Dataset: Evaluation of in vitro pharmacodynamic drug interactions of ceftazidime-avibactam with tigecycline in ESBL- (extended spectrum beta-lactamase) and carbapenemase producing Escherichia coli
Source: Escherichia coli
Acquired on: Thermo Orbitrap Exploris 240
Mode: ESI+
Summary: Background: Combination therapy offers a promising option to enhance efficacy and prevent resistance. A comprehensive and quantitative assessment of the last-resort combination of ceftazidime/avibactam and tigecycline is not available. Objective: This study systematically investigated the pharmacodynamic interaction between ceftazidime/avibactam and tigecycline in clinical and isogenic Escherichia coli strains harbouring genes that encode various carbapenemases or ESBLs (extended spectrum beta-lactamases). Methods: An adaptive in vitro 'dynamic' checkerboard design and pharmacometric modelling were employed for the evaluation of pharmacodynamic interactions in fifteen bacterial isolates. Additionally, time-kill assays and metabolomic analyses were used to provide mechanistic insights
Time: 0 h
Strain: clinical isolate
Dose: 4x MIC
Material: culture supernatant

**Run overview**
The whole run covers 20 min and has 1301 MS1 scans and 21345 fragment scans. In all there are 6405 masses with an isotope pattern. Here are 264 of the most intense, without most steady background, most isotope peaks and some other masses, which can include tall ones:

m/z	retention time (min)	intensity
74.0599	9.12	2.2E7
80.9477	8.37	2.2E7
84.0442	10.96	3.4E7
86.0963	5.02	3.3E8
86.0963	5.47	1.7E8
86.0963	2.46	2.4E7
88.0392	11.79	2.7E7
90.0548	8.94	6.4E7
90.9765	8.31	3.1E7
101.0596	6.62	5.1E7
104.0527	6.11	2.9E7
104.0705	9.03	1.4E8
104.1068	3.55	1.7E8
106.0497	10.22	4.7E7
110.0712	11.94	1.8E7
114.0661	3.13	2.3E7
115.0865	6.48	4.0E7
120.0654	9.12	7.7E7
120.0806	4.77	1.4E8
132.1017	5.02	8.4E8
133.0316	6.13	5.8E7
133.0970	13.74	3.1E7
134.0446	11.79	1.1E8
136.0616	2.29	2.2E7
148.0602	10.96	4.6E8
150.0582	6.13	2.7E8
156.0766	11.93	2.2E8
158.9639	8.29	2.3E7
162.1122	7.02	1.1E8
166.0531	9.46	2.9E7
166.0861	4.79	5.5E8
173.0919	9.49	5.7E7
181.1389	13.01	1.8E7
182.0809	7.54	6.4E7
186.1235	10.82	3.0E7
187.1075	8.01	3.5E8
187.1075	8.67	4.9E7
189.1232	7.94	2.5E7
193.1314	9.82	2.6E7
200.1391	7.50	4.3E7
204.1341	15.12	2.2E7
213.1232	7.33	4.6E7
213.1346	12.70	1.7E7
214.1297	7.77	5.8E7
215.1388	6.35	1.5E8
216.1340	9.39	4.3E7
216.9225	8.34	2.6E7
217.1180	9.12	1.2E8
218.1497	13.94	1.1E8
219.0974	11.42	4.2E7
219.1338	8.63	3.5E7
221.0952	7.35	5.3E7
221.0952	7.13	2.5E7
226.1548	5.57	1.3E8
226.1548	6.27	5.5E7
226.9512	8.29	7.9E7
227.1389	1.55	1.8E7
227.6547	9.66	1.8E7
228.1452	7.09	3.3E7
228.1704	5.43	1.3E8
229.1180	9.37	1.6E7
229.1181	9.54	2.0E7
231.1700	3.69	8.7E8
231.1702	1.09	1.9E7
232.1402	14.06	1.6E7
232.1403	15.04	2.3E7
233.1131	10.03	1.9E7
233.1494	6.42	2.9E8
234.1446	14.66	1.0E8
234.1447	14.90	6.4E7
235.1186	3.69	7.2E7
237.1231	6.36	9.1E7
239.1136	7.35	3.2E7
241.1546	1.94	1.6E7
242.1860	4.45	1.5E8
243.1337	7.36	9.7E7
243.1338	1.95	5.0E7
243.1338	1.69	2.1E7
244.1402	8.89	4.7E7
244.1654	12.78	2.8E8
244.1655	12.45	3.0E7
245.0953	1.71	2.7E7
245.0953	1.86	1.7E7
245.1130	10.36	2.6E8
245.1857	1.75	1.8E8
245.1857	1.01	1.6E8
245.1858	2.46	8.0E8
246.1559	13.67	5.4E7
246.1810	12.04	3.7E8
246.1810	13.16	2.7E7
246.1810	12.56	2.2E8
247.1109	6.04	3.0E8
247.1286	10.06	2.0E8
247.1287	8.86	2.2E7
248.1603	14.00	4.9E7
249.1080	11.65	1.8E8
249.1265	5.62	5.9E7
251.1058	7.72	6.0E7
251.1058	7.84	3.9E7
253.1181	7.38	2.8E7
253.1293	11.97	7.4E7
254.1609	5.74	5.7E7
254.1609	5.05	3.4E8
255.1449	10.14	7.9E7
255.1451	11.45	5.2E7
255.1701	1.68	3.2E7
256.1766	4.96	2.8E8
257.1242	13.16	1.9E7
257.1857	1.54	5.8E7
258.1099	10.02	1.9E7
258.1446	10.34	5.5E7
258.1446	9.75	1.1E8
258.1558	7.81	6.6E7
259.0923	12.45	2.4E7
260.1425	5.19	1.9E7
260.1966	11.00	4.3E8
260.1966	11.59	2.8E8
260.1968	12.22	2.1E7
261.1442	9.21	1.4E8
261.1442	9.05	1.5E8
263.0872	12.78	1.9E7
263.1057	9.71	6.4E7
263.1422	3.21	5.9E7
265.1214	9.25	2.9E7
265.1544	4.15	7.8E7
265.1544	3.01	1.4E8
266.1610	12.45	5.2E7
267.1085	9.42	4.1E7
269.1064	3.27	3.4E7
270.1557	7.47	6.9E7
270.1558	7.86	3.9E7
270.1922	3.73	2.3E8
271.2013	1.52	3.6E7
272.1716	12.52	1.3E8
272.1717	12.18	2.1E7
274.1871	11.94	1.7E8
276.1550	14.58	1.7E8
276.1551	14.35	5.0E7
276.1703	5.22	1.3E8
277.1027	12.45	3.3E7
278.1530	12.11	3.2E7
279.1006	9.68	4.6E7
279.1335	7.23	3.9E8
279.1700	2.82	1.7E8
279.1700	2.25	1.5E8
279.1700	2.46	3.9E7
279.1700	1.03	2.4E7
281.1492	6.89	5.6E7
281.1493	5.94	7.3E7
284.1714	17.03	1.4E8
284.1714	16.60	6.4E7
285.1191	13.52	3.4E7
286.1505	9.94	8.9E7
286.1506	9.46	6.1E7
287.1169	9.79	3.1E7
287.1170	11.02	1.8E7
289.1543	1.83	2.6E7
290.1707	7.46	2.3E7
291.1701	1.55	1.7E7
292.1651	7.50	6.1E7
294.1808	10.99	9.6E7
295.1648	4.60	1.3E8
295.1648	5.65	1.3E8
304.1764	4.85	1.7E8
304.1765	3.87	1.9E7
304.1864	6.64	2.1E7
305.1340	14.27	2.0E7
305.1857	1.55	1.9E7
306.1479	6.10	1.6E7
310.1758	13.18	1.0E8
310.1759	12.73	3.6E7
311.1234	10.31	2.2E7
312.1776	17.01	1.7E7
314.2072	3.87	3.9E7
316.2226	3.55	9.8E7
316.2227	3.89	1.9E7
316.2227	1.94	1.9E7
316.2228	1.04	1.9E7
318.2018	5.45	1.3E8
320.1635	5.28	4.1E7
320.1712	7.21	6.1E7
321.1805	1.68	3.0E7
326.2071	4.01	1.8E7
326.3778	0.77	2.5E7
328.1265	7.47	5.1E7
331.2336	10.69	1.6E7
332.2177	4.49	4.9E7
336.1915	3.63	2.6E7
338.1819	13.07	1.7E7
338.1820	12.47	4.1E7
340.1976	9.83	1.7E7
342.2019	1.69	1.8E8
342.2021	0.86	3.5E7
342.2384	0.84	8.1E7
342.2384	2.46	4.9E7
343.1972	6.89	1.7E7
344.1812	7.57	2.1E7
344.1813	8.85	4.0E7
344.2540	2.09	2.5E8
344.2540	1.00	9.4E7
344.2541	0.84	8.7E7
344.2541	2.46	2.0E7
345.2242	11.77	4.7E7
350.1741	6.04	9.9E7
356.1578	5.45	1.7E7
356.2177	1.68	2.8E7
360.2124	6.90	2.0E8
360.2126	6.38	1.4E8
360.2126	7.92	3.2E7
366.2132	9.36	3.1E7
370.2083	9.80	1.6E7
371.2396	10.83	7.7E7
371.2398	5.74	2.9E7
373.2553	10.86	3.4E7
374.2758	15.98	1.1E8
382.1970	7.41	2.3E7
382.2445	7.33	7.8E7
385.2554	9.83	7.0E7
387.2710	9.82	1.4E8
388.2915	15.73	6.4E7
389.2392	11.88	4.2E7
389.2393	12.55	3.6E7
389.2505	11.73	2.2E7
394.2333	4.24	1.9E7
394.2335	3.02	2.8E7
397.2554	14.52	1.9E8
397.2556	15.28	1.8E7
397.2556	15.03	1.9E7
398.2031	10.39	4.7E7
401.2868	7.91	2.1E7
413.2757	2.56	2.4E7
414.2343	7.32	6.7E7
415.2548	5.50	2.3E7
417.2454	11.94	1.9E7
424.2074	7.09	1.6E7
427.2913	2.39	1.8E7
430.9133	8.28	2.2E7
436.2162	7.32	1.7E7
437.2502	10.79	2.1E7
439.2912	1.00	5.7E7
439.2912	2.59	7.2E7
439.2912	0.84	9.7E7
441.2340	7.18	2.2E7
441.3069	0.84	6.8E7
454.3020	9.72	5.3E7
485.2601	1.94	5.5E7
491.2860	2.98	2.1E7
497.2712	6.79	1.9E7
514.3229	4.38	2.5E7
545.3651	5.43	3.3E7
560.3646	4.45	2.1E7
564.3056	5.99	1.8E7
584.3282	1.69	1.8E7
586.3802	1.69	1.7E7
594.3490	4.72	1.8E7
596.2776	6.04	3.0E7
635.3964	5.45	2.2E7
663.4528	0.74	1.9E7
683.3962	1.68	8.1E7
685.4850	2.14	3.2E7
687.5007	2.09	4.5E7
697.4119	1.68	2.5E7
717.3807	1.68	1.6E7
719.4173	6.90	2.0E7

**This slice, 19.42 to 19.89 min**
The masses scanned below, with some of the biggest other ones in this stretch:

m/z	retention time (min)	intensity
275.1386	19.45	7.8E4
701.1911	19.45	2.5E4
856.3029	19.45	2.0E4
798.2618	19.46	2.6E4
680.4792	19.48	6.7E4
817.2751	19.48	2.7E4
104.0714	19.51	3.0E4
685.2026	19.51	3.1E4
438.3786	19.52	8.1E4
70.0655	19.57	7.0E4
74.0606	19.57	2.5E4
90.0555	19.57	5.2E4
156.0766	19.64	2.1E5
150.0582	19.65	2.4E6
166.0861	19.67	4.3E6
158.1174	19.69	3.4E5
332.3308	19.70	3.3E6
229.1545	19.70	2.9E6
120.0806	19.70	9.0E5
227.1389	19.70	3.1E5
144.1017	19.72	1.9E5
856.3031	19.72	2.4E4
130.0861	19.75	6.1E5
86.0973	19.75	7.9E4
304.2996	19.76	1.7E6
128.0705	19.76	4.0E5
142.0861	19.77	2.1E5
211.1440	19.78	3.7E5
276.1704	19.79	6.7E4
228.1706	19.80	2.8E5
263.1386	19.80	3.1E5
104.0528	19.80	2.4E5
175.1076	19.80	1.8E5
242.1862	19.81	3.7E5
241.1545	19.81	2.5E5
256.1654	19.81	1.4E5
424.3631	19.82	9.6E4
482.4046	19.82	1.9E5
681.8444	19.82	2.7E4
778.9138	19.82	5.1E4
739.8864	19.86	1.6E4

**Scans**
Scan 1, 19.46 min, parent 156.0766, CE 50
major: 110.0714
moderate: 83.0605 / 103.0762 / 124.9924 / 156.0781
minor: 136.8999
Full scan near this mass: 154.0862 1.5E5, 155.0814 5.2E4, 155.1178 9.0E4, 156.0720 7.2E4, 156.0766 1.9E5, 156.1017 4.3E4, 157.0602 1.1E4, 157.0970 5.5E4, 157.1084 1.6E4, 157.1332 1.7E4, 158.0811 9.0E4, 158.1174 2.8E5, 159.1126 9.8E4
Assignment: Ion C6H10N3O2+, likely [M+H]+ of C6H9N3O2; structure open. Confidence 0.84. Likely class: Carboxylic acids and derivatives.
Ranked candidates for C6H9N3O2 [M+H]+:
- histidine, NC(Cc1c[nH]cn1)C(=O)O, p=42%
- none of these, p=58%
Peaks:
- 83.0605 C4H7N2+ (C2H3NO2 lost)
- 110.0714 C5H8N3+ (CH2O2 lost)
- 156.0781 C6H10N3O2+ precursor

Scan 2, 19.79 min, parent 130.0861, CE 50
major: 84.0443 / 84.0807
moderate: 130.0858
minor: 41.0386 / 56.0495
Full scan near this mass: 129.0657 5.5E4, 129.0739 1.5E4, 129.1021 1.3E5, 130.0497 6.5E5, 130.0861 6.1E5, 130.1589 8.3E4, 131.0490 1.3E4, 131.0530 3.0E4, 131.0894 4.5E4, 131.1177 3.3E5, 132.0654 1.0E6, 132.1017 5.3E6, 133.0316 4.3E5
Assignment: Ion C6H12NO2+, likely [M+H]+ of C6H11NO2; structure open. Confidence 0.99. Likely class: Carboxylic acids and derivatives.
Ranked candidates for C6H11NO2 [M+H]+:
- Pipecolic acid, O=C(O)C1CCCCN1, p=35%
- none of these, p=65%
Peaks:
- 56.0495 C3H6N+ (C3H6O2 lost)
- 84.0443 C4H6NO+ (C2H6O lost)
- 84.0807 C5H10N+ (CH2O2 lost)
- 130.0858 C6H12NO2+ precursor

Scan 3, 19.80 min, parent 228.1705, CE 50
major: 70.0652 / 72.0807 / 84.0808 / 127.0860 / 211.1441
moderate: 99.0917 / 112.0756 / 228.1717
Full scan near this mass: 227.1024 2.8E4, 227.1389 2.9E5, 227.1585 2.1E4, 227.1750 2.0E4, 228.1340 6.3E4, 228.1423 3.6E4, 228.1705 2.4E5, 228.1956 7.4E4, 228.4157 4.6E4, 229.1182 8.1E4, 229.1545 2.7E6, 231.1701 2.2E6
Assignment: Composition C11H22N3O2+; not identified further. Confidence 0.97.
Peaks:
- 70.0652 C4H8N+
- 72.0807 C4H10N+
- 84.0808 C5H10N+
- 99.0917 C5H11N2+
- 112.0756 C6H10NO+
- 127.0860 C6H11N2O+
- 211.1441 C11H19N2O2+ (NH3 lost)
- 228.1717 C11H22N3O2+ precursor

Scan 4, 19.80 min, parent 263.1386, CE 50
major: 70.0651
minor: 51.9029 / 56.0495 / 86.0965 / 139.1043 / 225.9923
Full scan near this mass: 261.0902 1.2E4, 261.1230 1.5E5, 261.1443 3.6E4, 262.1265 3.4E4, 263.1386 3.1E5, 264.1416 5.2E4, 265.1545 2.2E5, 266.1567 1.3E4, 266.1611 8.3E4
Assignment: Ion C14H19N2O3+, likely [M+H]+ of C14H18N2O3; structure open. Confidence 0.96.
Ranked candidates for C14H18N2O3 [M+H]+:
- Prolylyphenylalanine, O=C(O)C(Cc1ccccc1)NC(=O)C1CCCN1, p=16%
- none of these, p=84%
Peaks:
- 56.0495 C3H6N+
- 70.0651 C4H8N+
- 86.0965 C5H12N+

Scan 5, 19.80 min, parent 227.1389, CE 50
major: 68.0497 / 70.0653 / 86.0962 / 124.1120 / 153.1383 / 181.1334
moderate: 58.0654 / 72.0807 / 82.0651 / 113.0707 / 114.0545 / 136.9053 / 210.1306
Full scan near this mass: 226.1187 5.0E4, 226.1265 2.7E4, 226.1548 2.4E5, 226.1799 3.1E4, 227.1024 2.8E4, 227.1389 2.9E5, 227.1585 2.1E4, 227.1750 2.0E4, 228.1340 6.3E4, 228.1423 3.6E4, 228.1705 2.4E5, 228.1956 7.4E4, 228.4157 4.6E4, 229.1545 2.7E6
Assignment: Ion C11H19N2O3+, likely [M+H]+ of C11H18N2O3; structure open. Confidence 0.95. Likely class: Carboxylic acids and derivatives.
Ranked candidates for C11H18N2O3 [M+H]+:
- cyclo(L-Leu-L-4-Hyp), CC(C)CC1NC(=O)C2CC(O)CN2C1=O, p=12%
- CC(C)CC1NC(=O)C2C(O)CCN2C1=O, p=10%
- CCC(C)C1NC(=O)C2C(O)CCN2C1=O, p=7%
- CCC(C)C1NC(=O)C2CCC(O)N2C1=O, p=4%
- Staphyloamide A, CCC(C)C1NC(=O)C2(O)CCCN2C1=O, p=4%
- none of these, p=63%
Peaks:
- 58.0654 C3H8N+
- 68.0497 C4H6N+
- 70.0653 C4H8N+
- 72.0807 C4H10N+
- 82.0651 C5H8N+
- 86.0962 C5H12N+
- 113.0707 C5H9N2O+
- 114.0545 C5H8NO2+
- 124.1120 C8H14N+
- 153.1383 C9H17N2+ (C2H2O3 lost)
- 181.1334 C10H17N2O+ (CH2O2 lost)

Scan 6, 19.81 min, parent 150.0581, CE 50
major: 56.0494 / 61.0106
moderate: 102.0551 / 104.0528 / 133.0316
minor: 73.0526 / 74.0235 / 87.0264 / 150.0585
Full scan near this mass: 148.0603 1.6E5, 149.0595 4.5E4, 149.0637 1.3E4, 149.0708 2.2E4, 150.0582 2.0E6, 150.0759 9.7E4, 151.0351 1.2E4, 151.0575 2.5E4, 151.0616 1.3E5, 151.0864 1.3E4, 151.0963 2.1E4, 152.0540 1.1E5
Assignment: Methionine, C5H11NO2S, [M+H]+, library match (level 2). SMILES CSCCC(N)C(=O)O. Belongs to Organic acids and derivatives > Carboxylic acids and derivatives.
Peaks:
- 56.0494 C3H6N+ (C2H6O2S lost)
- 61.0106 C2H5S+ (C3H7NO2 lost)
- 74.0235 C2H4NO2+ (C3H8S lost)
- 87.0264 C4H7S+ (CH5NO2 lost)
- 102.0551 C4H8NO2+ (CH4S lost)
- 104.0528 C4H10NS+ (CH2O2 lost)
- 133.0316 C5H9O2S+ (NH3 lost)
- 150.0585 C5H12NO2S+ precursor

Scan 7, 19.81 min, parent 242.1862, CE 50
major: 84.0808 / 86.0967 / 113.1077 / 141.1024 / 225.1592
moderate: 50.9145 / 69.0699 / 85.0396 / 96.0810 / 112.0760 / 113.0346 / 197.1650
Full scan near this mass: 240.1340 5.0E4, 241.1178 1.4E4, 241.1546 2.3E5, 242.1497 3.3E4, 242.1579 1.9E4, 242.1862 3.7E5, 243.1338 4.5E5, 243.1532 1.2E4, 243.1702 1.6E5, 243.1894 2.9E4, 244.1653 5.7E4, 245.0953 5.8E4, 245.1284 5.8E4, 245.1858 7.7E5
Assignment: Ion C12H24N3O2+, likely [M+H]+ of C12H23N3O2; structure open. Confidence 0.73.
Ranked candidates for C12H23N3O2 [M+H]+:
- 3-(4-aminobutyl)-6-(2-methylpropyl)piperazine-2,5-dione, CC(C)CC1NC(=O)C(CCCCN)NC1=O, p=34%
- 3-(4-aminobutyl)-6-[(2S)-butan-2-yl]piperazine-2,5-dione, CCC(C)C1NC(=O)C(CCCCN)NC1=O (in silico), p=12%
- none of these, p=54%
Peaks:
- 69.0699 C5H9+
- 84.0808 C5H10N+
- 85.0396 C3H5N2O+
- 86.0967 C5H12N+
- 96.0810 C6H10N+
- 112.0760 C6H10NO+
- 113.0346 C4H5N2O2+
- 113.1077 C6H13N2+
- 141.1024 C7H13N2O+
- 197.1650 C11H21N2O+ (CH3NO lost)
- 225.1592 C12H21N2O2+ (NH3 lost)

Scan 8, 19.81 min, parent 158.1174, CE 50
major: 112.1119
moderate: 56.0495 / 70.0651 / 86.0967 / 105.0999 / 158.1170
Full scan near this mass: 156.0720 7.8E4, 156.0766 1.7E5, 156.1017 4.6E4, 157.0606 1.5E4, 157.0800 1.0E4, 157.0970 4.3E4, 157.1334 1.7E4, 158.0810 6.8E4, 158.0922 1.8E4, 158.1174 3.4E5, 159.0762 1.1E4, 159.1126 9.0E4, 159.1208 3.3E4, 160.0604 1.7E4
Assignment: Ion C8H16NO2+, likely [M+H]+ of C8H15NO2; structure open. Confidence 0.91. Likely class: Carboxylic acids and derivatives.
Ranked candidates for C8H15NO2 [M+H]+:
- 1,3-dimethylpiperidine-2-carboxylic acid, CC1CCCN(C)C1C(=O)O, p=10%
- none of these, p=90%
Peaks:
- 56.0495 C3H6N+
- 70.0651 C4H8N+ (C4H8O2 lost)
- 86.0967 C5H12N+ (C3H4O2 lost)
- 112.1119 C7H14N+ (CH2O2 lost)
- 158.1170 C8H16NO2+ precursor

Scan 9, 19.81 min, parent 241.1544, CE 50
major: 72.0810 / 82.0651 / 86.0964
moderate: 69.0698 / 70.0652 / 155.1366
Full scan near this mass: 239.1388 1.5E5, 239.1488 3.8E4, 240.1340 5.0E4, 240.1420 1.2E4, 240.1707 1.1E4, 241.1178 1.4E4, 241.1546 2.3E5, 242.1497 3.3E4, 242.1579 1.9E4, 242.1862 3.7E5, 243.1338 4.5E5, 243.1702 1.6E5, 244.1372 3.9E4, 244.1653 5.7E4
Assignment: Composition C12H21N2O3+; not identified further. Confidence 1.00. Likely class: Carboxylic acids and derivatives.
Peaks:
- 69.0698 C5H9+
- 70.0652 C4H8N+
- 72.0810 C4H10N+
- 82.0651 C5H8N+
- 86.0964 C5H12N+

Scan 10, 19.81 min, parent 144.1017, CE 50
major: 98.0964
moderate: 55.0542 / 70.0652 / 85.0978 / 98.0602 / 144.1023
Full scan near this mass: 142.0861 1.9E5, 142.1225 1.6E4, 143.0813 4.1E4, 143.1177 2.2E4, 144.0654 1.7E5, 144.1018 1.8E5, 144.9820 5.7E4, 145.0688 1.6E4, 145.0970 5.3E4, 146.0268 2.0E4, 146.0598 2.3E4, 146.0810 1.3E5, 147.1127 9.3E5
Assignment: Composition C7H14NO2+; not identified further. Confidence 1.00.
Peaks:
- 55.0542 C4H7+ (C3H7NO2 lost)
- 70.0652 C4H8N+ (C3H6O2 lost)
- 98.0602 C5H8NO+ (C2H6O lost)
- 98.0964 C6H12N+ (CH2O2 lost)
- 144.1023 C7H14NO2+ precursor

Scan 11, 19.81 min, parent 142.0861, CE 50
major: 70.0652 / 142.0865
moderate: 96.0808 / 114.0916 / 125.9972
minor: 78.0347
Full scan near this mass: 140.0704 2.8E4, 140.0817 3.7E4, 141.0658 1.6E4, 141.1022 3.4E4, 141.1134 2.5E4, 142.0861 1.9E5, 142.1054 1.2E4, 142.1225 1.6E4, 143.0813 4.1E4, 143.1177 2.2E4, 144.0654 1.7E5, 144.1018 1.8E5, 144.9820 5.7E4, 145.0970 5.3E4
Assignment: Composition C7H12NO2+; not identified further. Confidence 1.00.
Ranked candidates for C7H11NO2 [M+H]+:
- CC1OC(=O)C2CCCN12, p=18%
- none of these, p=82%
Peaks:
- 70.0652 C4H8N+ (C3H4O2 lost)
- 78.0347 C5H4N+
- 96.0808 C6H10N+ (CH2O2 lost)
- 114.0916 C6H12NO+ (CO lost)
- 142.0865 C7H12NO2+ precursor

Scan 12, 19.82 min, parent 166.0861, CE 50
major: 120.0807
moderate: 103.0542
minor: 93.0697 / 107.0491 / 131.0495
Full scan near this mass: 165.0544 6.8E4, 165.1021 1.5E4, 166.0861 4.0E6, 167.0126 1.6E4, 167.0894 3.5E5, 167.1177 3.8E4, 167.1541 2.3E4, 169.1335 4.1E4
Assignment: Phenylalanine, C9H11NO2, [M+H]+, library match (level 2). SMILES NC(Cc1ccccc1)C(=O)O Isomers are not excluded. (Carboxylic acids and derivatives).
Peaks:
- 93.0697 C7H9+ (C2H3NO2 lost)
- 103.0542 C8H7+ (CH5NO2 lost)
- 107.0491 C7H7O+ (C2H5NO lost)
- 120.0807 C8H10N+ (CH2O2 lost)
- 131.0495 C9H7O+ (H2O + NH3 lost)

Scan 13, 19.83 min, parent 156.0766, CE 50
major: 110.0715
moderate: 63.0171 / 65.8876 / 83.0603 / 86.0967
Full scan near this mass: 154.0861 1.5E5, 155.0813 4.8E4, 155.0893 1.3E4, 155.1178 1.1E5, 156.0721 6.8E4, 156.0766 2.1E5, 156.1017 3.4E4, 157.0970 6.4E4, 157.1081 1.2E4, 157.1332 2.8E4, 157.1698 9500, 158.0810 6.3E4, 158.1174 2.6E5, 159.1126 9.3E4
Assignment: Ion C6H10N3O2+, likely [M+H]+ of C6H9N3O2; structure open. Confidence 0.91. Likely class: Carboxylic acids and derivatives.
Ranked candidates for C6H9N3O2 [M+H]+:
- histidine, NC(Cc1c[nH]cn1)C(=O)O, p=37%
- none of these, p=63%
Peaks:
- 83.0603 C4H7N2+ (C2H3NO2 lost)
- 110.0715 C5H8N3+ (CH2O2 lost)

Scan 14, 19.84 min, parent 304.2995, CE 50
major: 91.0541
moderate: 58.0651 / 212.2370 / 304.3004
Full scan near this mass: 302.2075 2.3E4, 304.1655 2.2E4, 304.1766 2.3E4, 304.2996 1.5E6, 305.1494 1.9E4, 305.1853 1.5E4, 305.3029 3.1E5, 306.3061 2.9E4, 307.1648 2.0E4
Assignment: Composition C21H38N+; not identified further. Confidence 1.00. Likely class: Benzene and substituted derivatives.
Peaks:
- 58.0651 C3H8N+
- 91.0541 C7H7+
- 212.2370 C14H30N+ (C7H8 lost)
- 304.3004 C21H38N+ precursor

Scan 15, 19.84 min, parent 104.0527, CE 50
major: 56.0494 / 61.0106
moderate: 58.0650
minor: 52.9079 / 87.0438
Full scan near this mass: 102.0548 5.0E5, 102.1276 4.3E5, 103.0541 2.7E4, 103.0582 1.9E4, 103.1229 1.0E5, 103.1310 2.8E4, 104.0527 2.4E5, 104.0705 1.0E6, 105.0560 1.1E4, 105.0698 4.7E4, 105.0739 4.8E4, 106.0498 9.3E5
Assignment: Ion C4H10NS+, likely [M+H]+ of C4H9NS; structure open. Confidence 0.94.
Ranked candidates for C4H9NS [M+H]+:
- CSCCC=N (in silico), p=17%
- 1-(methylsulfanylmethyl)aziridine, CSCN1CC1, p=10%
- N-(methylsulfanylmethyl)ethenamine, C=CNCSC, p=5%
- none of these, p=68%
Peaks:
- 56.0494 C3H6N+ (CH4S lost)
- 58.0650 C3H8N+ (CH2S lost)
- 61.0106 C2H5S+ (C2H5N lost)

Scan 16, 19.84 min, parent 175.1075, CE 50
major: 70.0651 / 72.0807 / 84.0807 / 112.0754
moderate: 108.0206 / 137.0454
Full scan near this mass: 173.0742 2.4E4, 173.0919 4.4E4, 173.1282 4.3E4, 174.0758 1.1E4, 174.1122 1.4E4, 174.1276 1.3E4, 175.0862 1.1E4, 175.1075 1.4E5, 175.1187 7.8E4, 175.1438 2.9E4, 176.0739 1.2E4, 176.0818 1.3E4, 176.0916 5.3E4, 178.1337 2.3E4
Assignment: Composition C7H15N2O3+; not identified further. Confidence 0.99. Likely class: Carboxylic acids and derivatives.
Ranked candidates for C7H14N2O3 [M+H]+:
- N-epsilon-Formyl-L-lysine, NC(CCCCNC=O)C(=O)O, p=20%
- none of these, p=80%
Peaks:
- 70.0651 C4H8N+
- 72.0807 C4H10N+
- 84.0807 C5H10N+ (C2H5NO3 lost)
- 112.0754 C6H10NO+ (CH5NO2 lost)

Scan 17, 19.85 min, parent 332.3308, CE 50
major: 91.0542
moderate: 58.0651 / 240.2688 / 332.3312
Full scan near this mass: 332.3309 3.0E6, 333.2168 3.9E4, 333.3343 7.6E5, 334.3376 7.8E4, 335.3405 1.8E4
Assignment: Composition C23H42N+; not identified further. Confidence 1.00. Likely class: Benzene and substituted derivatives.
Peaks:
- 58.0651 C3H8N+
- 91.0542 C7H7+
- 240.2688 C16H34N+ (C7H8 lost)
- 332.3312 C23H42N+ precursor

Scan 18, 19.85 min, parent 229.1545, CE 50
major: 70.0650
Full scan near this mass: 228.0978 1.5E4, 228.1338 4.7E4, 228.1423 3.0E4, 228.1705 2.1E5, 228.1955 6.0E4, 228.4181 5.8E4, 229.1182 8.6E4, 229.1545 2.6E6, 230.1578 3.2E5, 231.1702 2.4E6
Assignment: Composition C11H21N2O3+; not identified further. Confidence 0.95.
Ranked candidates for C11H20N2O3 [M+H]+:
- Pro-ile, CCC(C)C(NC(=O)C1CCCN1)C(=O)O, p=13%
- none of these, p=87%
Peaks:
- 70.0650 C4H8N+

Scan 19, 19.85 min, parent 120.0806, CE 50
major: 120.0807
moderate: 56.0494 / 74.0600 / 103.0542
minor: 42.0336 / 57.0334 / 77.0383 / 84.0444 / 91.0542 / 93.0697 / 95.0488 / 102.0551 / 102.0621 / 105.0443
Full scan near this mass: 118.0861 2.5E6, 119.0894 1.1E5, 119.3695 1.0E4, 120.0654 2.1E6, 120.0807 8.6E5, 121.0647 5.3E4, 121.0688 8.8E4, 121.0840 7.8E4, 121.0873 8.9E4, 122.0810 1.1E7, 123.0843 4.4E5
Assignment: Composition C8H10N+; not identified further. Possibly formed in the source. Confidence 1.00.
Peaks:
- 56.0494 C3H6N+ (C5H4 lost)
- 77.0383 C6H5+ (C2H5N lost)
- 91.0542 C7H7+ (CH3N lost)
- 93.0697 C7H9+ (HCN lost)
- 103.0542 C8H7+ (NH3 lost)
- 120.0807 C8H10N+ precursor

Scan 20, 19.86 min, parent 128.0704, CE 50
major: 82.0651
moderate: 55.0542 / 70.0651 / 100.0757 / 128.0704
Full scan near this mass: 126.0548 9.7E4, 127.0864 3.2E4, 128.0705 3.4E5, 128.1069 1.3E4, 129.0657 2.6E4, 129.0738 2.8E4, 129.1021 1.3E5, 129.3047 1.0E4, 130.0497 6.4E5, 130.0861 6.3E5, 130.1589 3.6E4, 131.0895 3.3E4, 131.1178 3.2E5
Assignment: Composition C6H10NO2+; not identified further. Confidence 1.00.
Ranked candidates:
- O=C(O)C1=NCCCC1 as [M+H]+, p=31%
- Isoguvacine, O=C(O)C1=CCNCC1 as [M+H]+, p=7%
- O=C(O)C1CCC(O)CN1 as [M+H-H2O]+, p=4%
- 4-Methylene-proline, C=C1CNC(C(=O)O)C1 as [M+H]+, p=4%
- none of these, p=54%
Peaks:
- 55.0542 C4H7+ (C2H3NO2 lost)
- 70.0651 C4H8N+ (C2H2O2 lost)
- 82.0651 C5H8N+ (CH2O2 lost)
- 100.0757 C5H10NO+ (CO lost)
- 128.0704 C6H10NO2+ precursor

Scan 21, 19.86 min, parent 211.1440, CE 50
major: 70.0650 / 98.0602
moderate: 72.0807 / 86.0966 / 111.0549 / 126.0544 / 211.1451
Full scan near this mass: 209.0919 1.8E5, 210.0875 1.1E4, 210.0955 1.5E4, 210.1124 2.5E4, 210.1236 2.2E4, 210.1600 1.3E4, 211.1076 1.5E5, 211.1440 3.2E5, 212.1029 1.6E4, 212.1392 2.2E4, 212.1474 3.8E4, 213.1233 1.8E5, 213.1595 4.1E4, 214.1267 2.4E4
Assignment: Composition C11H19N2O2+; not identified further. Confidence 1.00. Likely class: Carboxylic acids and derivatives.
Peaks:
- 70.0650 C4H8N+
- 72.0807 C4H10N+
- 86.0966 C5H12N+
- 98.0602 C5H8NO+
- 111.0549 C5H7N2O+
- 126.0544 C6H8NO2+ (C5H11N lost)
- 211.1451 C11H19N2O2+ precursor

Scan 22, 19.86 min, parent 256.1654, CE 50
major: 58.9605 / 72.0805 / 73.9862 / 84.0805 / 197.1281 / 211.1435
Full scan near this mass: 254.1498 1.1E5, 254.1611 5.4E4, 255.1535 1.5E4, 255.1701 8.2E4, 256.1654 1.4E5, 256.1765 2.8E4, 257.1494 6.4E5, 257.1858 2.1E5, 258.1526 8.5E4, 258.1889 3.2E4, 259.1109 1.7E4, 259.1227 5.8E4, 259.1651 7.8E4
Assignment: Ion formula probably C12H22N3O3+. Confidence 0.65. Likely class: Carboxylic acids and derivatives.
Peaks:
- 72.0805 C4H10N+
- 84.0805 C5H10N+
- 197.1281 C10H17N2O2+ (C2H5NO lost)
- 211.1435 C11H19N2O2+ (CH3NO lost)

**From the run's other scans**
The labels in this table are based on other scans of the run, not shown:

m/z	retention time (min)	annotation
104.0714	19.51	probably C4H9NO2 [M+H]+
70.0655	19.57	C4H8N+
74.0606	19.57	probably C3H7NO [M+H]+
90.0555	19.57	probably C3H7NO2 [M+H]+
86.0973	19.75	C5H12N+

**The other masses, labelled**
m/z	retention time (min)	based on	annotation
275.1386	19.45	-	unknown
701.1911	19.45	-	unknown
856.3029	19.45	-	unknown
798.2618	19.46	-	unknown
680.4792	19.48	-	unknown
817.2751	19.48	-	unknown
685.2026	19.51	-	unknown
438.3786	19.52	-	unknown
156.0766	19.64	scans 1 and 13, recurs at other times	probably C6H9N3O2 [M+H]+ (perhaps background, or a peak's tail)
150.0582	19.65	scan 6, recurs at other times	putatively Methionine, C5H11NO2S [M+H]+ (perhaps background, or a peak's tail)
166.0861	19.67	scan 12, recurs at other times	putatively Phenylalanine, C9H11NO2 [M+H]+ (perhaps background, or a peak's tail)
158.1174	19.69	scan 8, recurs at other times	probably C8H15NO2 [M+H]+ (perhaps background, or a peak's tail)
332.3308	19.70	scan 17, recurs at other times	C23H42N+ (perhaps background, or a peak's tail)
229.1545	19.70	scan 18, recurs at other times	C11H21N2O3+ (perhaps background, or a peak's tail)
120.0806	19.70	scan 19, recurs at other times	C8H10N+ (perhaps background, or a peak's tail)
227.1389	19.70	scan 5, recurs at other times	probably C11H18N2O3 [M+H]+ (perhaps background, or a peak's tail)
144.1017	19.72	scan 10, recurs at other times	C7H14NO2+ (perhaps background, or a peak's tail)
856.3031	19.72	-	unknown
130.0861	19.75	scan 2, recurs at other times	probably C6H11NO2 [M+H]+ (perhaps background, or a peak's tail)
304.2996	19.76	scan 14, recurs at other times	C21H38N+ (perhaps background, or a peak's tail)
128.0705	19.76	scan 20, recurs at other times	C6H10NO2+ (perhaps background, or a peak's tail)
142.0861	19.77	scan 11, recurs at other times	C7H12NO2+ (perhaps background, or a peak's tail)
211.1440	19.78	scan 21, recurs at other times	C11H19N2O2+ (perhaps background, or a peak's tail)
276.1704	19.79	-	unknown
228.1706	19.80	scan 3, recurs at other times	C11H22N3O2+ (perhaps background, or a peak's tail)
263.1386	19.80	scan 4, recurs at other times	probably C14H18N2O3 [M+H]+ (perhaps background, or a peak's tail)
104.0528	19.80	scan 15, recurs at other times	probably C4H9NS [M+H]+ (perhaps background, or a peak's tail)
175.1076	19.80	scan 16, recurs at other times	C7H15N2O3+ (perhaps background, or a peak's tail)
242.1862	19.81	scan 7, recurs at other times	probably C12H23N3O2 [M+H]+ (perhaps background, or a peak's tail)
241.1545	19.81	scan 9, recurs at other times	C12H21N2O3+ (perhaps background, or a peak's tail)
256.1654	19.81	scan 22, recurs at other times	tentatively C12H22N3O3+ (perhaps background, or a peak's tail)
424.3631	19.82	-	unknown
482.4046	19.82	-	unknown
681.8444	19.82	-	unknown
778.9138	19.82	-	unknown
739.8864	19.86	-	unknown